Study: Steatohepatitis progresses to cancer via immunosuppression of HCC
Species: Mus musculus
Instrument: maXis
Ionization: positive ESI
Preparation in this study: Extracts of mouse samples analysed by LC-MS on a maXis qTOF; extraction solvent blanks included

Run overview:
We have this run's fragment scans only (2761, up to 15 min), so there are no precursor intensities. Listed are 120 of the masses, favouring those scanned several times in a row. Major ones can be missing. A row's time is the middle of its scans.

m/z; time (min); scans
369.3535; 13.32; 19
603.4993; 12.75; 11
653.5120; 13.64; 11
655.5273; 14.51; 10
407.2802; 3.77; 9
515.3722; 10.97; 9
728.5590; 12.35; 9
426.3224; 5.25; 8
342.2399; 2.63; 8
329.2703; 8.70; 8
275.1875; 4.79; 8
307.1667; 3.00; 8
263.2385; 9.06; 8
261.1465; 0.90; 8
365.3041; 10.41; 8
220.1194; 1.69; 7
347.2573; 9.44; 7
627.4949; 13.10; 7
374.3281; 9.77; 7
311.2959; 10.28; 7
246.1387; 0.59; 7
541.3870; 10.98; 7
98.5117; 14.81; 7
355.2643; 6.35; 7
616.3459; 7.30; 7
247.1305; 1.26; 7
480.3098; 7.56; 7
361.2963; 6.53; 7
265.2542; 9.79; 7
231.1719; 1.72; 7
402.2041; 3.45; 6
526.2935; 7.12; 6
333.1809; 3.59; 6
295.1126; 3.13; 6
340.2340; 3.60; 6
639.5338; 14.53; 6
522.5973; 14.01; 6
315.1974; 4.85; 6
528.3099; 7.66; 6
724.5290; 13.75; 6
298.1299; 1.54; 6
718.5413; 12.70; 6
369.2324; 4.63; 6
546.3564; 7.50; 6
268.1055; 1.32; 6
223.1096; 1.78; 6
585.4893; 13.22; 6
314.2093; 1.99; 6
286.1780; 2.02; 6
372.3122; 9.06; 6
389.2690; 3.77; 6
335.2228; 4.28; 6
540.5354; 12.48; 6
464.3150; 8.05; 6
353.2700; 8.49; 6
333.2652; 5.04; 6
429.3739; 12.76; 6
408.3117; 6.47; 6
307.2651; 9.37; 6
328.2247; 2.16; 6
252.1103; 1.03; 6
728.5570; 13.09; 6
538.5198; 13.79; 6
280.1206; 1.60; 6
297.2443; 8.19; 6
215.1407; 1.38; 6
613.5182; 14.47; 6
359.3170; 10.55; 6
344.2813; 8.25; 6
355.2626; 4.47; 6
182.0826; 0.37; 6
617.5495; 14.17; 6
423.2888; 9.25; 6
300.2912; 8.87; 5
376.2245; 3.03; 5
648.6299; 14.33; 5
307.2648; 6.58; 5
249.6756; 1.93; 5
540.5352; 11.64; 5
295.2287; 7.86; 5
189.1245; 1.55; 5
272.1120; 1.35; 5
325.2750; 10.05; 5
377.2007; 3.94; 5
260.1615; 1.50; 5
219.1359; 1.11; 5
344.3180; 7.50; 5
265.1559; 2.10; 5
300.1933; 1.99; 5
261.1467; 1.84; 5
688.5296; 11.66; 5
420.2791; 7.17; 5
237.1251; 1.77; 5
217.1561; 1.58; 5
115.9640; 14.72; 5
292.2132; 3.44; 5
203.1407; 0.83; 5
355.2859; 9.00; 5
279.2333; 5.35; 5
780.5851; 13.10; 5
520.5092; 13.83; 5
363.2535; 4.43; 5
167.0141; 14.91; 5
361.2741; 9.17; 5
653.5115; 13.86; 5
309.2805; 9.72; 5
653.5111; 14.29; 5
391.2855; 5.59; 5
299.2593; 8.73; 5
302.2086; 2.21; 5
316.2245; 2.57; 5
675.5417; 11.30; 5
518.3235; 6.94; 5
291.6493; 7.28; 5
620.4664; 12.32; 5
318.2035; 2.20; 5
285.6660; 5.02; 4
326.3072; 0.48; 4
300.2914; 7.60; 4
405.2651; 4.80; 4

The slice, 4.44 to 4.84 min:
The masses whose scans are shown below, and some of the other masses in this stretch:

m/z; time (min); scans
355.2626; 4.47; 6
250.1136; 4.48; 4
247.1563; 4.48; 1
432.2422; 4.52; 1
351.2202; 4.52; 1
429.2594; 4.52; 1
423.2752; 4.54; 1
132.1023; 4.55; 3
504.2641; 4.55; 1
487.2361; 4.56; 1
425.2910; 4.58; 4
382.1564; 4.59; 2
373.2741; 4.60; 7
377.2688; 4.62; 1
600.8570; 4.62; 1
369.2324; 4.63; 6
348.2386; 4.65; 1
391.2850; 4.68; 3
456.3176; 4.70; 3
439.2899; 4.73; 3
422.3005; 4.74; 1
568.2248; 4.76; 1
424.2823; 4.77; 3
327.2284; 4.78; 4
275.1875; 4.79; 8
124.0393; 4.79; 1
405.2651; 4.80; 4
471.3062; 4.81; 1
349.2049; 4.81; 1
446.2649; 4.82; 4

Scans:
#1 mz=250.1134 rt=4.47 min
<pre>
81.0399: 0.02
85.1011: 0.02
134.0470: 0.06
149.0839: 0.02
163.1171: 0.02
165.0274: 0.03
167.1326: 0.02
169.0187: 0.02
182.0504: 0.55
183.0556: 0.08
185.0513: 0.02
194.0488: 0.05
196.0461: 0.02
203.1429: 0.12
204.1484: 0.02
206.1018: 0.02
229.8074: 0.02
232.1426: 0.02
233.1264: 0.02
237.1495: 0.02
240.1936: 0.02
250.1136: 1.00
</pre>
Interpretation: [M+H]+ of C11H15N5S; best candidate, uncertain: N-(3-methylbut-2-enyl)-2-methylsulfanyl-7H-purin-6-amine, CSc1nc(NCC=C(C)C)c2[nH]cnc2n1. (p = 0.55).
Structure candidates for C11H15N5S [M+H]+, most likely first:
  N-(3-methylbut-2-enyl)-2-methylsulfanyl-7H-purin-6-amine, CSc1nc(NCC=C(C)C)c2[nH]cnc2n1: 0.55
  other: 0.45
Peak assignments:
  250.1136 C11H16N5S+ (precursor)
  194.0488 C7H8N5S+
  182.0504 C6H8N5S+
  134.0470 C5H4N5+

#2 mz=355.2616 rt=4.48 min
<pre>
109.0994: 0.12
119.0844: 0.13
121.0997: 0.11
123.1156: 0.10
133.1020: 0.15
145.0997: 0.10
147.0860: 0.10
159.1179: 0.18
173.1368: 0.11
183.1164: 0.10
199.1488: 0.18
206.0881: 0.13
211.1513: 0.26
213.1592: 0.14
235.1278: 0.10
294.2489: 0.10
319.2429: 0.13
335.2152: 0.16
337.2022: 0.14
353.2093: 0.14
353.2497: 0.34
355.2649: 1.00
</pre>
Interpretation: The ion is C24H35O2+. A better scan would help confirm this.

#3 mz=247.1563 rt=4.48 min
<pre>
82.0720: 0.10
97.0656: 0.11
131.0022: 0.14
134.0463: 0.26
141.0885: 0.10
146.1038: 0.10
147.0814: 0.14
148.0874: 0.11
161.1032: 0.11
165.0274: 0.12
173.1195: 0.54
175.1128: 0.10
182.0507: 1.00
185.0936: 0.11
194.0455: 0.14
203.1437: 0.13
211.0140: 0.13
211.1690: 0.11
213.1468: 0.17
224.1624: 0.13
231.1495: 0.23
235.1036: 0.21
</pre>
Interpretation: Ion formula probably C12H23O5+. A better scan would help confirm this. Some main peaks are unassigned, so the spectrum may be mixed.

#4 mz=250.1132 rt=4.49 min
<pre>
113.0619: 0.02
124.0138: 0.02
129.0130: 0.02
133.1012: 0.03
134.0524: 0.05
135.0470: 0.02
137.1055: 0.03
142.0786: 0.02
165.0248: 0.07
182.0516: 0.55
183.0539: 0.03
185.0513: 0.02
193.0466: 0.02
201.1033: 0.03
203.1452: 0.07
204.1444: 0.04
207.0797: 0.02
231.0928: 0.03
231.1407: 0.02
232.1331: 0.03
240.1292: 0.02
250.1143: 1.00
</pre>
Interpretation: Ion formula probably C11H16N5S+. A better scan would help confirm this.

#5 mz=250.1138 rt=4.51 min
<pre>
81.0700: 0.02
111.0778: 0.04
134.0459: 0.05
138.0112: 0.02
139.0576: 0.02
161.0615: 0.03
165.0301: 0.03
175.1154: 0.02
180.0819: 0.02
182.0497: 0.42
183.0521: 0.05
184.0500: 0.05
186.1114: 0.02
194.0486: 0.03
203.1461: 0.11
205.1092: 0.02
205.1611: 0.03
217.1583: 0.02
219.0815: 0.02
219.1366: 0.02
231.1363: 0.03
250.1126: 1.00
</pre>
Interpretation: [M+H]+ of C11H15N5S; best candidate, uncertain: N-(3-methylbut-2-enyl)-2-methylsulfanyl-7H-purin-6-amine, CSc1nc(NCC=C(C)C)c2[nH]cnc2n1. (p = 0.52).
Structure candidates for C11H15N5S [M+H]+, most likely first:
  N-(3-methylbut-2-enyl)-2-methylsulfanyl-7H-purin-6-amine, CSc1nc(NCC=C(C)C)c2[nH]cnc2n1: 0.52
  other: 0.48
Peak assignments:
  250.1126 C11H16N5S+ (precursor)
  182.0497 C6H8N5S+
  139.0576 C8H11S+
  134.0459 C5H4N5+
  81.0700 C6H9+

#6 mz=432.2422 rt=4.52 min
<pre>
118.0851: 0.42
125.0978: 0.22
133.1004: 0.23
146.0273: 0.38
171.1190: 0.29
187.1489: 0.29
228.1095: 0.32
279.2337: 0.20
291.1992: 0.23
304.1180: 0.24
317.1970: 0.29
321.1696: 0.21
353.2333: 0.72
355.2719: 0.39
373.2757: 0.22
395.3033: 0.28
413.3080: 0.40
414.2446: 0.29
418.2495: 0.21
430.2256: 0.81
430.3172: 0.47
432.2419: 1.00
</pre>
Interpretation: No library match. No confident formula.

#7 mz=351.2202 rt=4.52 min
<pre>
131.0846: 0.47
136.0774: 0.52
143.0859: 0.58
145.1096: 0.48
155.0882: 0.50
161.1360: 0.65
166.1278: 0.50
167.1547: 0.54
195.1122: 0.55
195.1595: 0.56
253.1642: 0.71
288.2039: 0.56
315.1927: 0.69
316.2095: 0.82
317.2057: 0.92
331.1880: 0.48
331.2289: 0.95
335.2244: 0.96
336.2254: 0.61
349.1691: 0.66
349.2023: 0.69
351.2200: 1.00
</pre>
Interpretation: Ion formula probably C20H31O5+. A better scan would help confirm this. Some main peaks are unassigned, so the spectrum may be mixed.

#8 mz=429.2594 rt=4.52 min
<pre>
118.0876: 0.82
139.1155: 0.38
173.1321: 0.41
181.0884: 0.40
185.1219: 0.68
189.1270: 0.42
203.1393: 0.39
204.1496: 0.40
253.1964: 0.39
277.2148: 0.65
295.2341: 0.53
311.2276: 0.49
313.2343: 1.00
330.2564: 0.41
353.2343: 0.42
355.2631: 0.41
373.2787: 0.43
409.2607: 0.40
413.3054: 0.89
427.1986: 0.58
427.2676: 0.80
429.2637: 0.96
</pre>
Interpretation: Ion formula probably C24H38NaO5+. This ion alone may not settle the call. Some main peaks are unassigned, so the spectrum may be mixed.

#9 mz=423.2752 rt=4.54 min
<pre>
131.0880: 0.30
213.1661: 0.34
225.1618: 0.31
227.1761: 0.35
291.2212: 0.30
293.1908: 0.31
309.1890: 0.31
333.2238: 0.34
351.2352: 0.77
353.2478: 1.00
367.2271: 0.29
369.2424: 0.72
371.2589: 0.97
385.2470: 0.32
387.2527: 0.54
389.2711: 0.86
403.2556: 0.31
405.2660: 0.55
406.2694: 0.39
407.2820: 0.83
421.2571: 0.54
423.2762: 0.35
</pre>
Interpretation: Ion C24H39O6+, likely [M+H]+ of C24H38O6; structure open.

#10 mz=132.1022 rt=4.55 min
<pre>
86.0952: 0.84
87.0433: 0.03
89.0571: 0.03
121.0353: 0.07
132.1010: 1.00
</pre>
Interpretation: The ion is C6H14NO2+. A better scan would help confirm this.

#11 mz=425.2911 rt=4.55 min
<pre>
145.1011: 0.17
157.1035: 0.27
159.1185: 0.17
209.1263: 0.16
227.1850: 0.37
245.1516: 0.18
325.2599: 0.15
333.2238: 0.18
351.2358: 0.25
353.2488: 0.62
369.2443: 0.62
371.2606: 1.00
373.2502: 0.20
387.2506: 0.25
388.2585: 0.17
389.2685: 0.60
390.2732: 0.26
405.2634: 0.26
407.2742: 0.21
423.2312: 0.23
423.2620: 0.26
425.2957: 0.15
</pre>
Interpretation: Ion C24H41O6+, likely [M+H]+ of C24H40O6; structure open.

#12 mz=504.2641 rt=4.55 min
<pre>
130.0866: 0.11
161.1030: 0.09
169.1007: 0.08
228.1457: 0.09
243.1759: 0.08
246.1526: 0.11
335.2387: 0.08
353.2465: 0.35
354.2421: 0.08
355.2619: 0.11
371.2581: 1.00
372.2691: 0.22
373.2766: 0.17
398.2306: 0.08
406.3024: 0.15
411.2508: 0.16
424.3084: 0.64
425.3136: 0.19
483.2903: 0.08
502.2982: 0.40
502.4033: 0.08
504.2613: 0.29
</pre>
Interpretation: Ion formula probably C24H42NO8S+. A better scan would help confirm this.

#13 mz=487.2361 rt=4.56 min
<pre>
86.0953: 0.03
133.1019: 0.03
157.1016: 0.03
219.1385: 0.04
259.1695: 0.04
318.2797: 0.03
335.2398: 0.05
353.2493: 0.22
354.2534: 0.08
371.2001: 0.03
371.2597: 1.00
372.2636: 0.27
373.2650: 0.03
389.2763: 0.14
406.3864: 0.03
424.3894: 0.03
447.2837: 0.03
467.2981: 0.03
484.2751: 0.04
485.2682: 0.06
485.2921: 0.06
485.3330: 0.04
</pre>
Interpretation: Ion formula probably C24H39O8S+. A better scan would help confirm this.

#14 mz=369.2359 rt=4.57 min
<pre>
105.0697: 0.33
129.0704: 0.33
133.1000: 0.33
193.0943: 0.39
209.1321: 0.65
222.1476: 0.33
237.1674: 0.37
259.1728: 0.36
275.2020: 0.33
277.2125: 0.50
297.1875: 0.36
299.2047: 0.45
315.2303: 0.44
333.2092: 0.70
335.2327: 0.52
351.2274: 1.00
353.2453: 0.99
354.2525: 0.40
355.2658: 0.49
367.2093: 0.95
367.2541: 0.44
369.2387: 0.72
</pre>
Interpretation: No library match. No confident formula. Fragments with one fitting formula: 129.0704 C10H9+.

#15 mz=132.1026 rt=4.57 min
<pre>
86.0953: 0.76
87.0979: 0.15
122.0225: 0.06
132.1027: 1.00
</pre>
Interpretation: Ion formula probably C6H14NO2+. A better scan would help confirm this.

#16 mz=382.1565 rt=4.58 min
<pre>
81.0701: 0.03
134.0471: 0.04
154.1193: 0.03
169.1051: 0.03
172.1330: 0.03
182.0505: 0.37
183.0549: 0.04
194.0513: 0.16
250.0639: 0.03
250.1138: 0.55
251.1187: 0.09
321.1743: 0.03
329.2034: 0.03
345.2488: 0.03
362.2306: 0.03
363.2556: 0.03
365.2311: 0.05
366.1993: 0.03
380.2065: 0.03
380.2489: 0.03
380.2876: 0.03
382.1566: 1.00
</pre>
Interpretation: [M+H]+ of C16H23N5O4S, probably CSc1nc(NCC=C(C)C)c2ncn(C3OC(CO)C(O)C3O)c2n1. (p = 0.73).
Structure candidates for C16H23N5O4S [M+H]+, most likely first:
  CSc1nc(NCC=C(C)C)c2ncn(C3OC(CO)C(O)C3O)c2n1: 0.73
  other: 0.27
Peak assignments:
  382.1566 C16H24N5O4S+ (precursor)
  250.1138 C11H16N5S+ (*n1cnc2c(NCC=C(C)C)nc(SC)nc21)
  250.0639 C11H12N3O2S+
  182.0505 C6H8N5S+
  172.1330 C9H18NO2+
  169.1051 C10H17S+
  134.0471 C5H4N5+
  81.0701 C6H9+

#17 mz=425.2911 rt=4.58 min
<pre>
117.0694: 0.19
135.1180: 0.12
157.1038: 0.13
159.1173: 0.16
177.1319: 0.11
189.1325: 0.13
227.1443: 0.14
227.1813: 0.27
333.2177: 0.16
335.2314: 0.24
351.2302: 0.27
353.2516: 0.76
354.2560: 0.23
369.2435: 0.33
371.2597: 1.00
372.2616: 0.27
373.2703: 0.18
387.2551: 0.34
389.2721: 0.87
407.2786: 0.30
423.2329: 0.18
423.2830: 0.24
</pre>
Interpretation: Ion C24H41O6+, likely [M+H]+ of C24H40O6; structure open.

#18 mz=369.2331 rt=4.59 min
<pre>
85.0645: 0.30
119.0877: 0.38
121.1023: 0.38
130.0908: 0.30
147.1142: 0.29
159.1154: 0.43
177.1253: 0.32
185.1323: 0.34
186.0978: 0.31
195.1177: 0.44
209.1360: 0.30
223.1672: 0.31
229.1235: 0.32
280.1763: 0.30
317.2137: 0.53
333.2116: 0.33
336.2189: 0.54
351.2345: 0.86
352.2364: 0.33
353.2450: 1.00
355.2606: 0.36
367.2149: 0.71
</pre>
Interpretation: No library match. No confident formula. Precursor loses 2 H2O to 333.2116. Fragments with one fitting formula: 121.1023 C9H13+.

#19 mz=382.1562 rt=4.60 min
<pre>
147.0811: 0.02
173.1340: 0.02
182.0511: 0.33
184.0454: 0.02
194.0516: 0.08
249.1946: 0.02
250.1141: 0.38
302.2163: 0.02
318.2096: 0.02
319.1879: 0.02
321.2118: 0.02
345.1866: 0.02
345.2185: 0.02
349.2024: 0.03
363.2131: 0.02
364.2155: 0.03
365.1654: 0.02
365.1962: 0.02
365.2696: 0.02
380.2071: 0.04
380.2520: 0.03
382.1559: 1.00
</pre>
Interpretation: Ion C16H24N5O4S+, likely [M+H]+ of C16H23N5O4S; structure open. (p = 0.75). Likely class: Purine nucleosides.
Structure candidates for C16H23N5O4S [M+H]+, most likely first:
  CSc1nc(NCC=C(C)C)c2ncn(C3OC(CO)C(O)C3O)c2n1: 0.38
  C=C(C)CCNc1nc(SC)nc2c1ncn2C1OC(CO)C(O)C1O: 0.11
  other: 0.51
Peak assignments:
  382.1559 C16H24N5O4S+ (precursor)
  182.0511 C6H8N5S+
  173.1340 C13H17+
  147.0811 C10H11O+

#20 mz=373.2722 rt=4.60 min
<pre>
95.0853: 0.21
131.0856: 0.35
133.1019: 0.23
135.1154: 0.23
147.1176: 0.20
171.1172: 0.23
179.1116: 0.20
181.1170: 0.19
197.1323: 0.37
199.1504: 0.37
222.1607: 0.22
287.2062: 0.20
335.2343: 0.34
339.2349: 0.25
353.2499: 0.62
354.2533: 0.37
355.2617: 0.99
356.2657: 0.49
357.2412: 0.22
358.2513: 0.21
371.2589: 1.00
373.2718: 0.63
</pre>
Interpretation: Ion formula probably C24H37O3+. A better scan would help confirm this.

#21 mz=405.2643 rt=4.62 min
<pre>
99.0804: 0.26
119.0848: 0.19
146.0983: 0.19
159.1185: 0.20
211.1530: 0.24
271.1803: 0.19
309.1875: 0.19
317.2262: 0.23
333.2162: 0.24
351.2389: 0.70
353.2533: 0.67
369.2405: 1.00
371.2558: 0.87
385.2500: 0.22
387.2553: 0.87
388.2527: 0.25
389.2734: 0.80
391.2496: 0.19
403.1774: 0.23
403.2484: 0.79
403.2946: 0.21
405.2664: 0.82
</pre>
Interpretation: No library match. No confident formula. Precursor loses H2O to 387.2553. Fragments with one fitting formula: 159.1185 C12H15+.

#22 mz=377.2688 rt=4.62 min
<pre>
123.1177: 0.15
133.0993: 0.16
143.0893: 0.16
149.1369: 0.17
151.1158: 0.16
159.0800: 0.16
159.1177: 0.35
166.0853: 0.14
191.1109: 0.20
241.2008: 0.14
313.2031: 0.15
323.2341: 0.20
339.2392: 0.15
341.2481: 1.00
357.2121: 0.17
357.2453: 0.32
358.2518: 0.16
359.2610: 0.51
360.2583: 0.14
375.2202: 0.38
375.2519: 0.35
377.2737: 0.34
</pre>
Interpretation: The ion is C23H37O4+.

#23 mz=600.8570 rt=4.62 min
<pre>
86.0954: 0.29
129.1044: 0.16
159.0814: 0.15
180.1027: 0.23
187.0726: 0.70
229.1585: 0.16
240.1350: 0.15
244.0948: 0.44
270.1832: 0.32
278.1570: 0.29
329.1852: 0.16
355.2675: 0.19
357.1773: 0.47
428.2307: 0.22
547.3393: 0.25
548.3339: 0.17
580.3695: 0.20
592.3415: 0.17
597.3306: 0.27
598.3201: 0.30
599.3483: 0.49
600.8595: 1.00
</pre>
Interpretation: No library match. No confident formula.

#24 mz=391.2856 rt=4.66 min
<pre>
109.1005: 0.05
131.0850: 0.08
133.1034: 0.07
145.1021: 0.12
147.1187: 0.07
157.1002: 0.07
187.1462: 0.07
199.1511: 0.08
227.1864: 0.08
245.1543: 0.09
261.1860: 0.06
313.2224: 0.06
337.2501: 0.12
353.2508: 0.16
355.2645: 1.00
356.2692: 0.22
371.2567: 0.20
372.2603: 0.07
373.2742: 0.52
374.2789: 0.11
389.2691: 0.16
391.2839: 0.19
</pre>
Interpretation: The ion is C24H39O4+. (p = 1.00).
Structure candidates, most likely first:
  3beta-Hydroxy-11-oxo-5beta-cholan-24-oic Acid, CC(CCC(=O)O)C1CCC2C3CCC4CC(O)CCC4(C)C3C(=O)CC12C as [M+H]+: 0.06
  cholic acid, CC(CCC(=O)O)C1CCC2C3C(O)CC4CC(O)CCC4(C)C3CC(O)C12C as [M+H-H2O]+: 0.04
  3a,7k-chenodeoxy-cholic-acid, CC(CCC(=O)O)C1CCC2C3C(=O)CC4CC(O)CCC4(C)C3CCC12C as [M+H]+: 0.04
  other: 0.86
Peak assignments:
  391.2839 C24H39O4+ (precursor)
  373.2742 C24H37O3+
  355.2645 C24H35O2+
  261.1860 C17H25O2+
  245.1543 C16H21O2+
  145.1021 C11H13+
  131.0850 C10H11+
  109.1005 C8H13+

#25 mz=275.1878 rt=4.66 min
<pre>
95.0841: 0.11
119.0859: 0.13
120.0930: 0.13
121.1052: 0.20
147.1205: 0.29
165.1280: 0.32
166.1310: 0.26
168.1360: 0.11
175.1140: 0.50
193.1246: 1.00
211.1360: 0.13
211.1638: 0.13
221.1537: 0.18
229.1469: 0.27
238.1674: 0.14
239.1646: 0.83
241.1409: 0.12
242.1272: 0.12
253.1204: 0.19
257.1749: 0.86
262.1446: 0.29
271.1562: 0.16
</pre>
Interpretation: Ion formula probably C14H27O5+. A better scan would help confirm this. Some main peaks are unassigned, so the spectrum may be mixed.

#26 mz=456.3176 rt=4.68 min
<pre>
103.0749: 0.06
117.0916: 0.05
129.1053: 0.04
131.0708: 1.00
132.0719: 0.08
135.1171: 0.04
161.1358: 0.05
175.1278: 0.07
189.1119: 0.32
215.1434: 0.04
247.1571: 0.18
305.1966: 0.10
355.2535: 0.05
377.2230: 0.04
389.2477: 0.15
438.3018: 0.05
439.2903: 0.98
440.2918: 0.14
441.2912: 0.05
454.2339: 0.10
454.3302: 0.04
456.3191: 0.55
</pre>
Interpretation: Ion C21H46NO9+, likely [M+NH4]+ of C21H42O9; structure open. (p = 0.80).
Structure candidates for C21H42O9 [M+NH4]+, most likely first:
  CC(O)COC(C)COC(C)COC(C)COC(C)COC(C)COC(C)C(=O)O (in silico): 0.19
  CC(O)COC(C)COC(C)COC(C)COC(C)COC(C)COCCC(=O)O: 0.04
  other: 0.77
Peak assignments:
  456.3191 C21H46NO9+ (precursor)
  439.2903 C21H43O9+
  247.1571 C15H21NO2+•
  189.1119 C9H17O4+
  135.1171 C10H15+
  131.0708 C6H11O3+
  117.0916 C6H13O2+
  103.0749 C5H11O2+

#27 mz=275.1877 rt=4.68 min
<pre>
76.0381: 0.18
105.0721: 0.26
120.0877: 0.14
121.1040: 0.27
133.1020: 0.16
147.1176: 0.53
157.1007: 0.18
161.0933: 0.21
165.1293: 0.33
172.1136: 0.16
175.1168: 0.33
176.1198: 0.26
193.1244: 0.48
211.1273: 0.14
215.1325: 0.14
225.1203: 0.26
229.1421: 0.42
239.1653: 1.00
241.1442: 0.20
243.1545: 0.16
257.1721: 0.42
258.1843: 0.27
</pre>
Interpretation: Ion formula probably C14H27O5+. A better scan would help confirm this. Some main peaks are unassigned, so the spectrum may be mixed.

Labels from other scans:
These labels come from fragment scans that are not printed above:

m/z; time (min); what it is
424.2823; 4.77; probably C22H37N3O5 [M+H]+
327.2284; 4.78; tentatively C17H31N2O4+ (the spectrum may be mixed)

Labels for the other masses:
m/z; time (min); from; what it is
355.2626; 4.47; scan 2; probably C24H35O2+
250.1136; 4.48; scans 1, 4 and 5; tentatively N-(3-methylbut-2-enyl)-2-methylsulfanyl-7H-purin-6-amine, C11H15N5S [M+H]+
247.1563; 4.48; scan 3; tentatively C12H23O5+ (the spectrum may be mixed)
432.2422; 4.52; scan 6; unlabelled
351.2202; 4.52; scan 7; tentatively C20H31O5+ (the spectrum may be mixed)
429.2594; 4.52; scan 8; tentatively C24H38NaO5+ (the spectrum may be mixed)
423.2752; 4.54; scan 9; probably C24H38O6 [M+H]+
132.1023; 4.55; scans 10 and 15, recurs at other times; probably C6H14NO2+ (perhaps background, or a peak's tail)
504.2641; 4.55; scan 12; tentatively C24H42NO8S+
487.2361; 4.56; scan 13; tentatively C24H39O8S+
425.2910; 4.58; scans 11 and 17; probably C24H40O6 [M+H]+
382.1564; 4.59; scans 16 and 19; likely CSc1nc(NCC=C(C)C)c2ncn(C3OC(CO)C(O)C3O)c2n1, C16H23N5O4S [M+H]+
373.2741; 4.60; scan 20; tentatively C24H37O3+
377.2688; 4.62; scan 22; probably C23H37O4+
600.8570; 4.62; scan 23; unlabelled
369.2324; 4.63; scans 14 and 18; unlabelled
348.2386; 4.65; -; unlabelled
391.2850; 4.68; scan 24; C24H39O4+
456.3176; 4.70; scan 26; probably C21H42O9 [M+NH4]+
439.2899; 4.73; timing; probably [M+H]+ of the molecule that gives 456.3176 (C21H42O9)
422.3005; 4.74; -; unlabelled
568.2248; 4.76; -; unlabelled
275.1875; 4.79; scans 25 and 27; tentatively C14H27O5+ (the spectrum may be mixed)
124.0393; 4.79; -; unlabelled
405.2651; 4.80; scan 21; unlabelled
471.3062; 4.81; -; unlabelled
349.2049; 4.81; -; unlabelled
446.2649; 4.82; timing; probably [M+Na]+ of the molecule that gives 424.2823 (C22H37N3O5)

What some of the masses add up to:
- At 4.70 min, 2 masses probably come from one molecule, C21H42O9: 456.3176 [M+NH4]+ and 439.2899 [M+H]+.
- At 4.77 min, 2 masses probably come from one molecule, C22H37N3O5: 424.2823 [M+H]+ and 446.2649 [M+Na]+.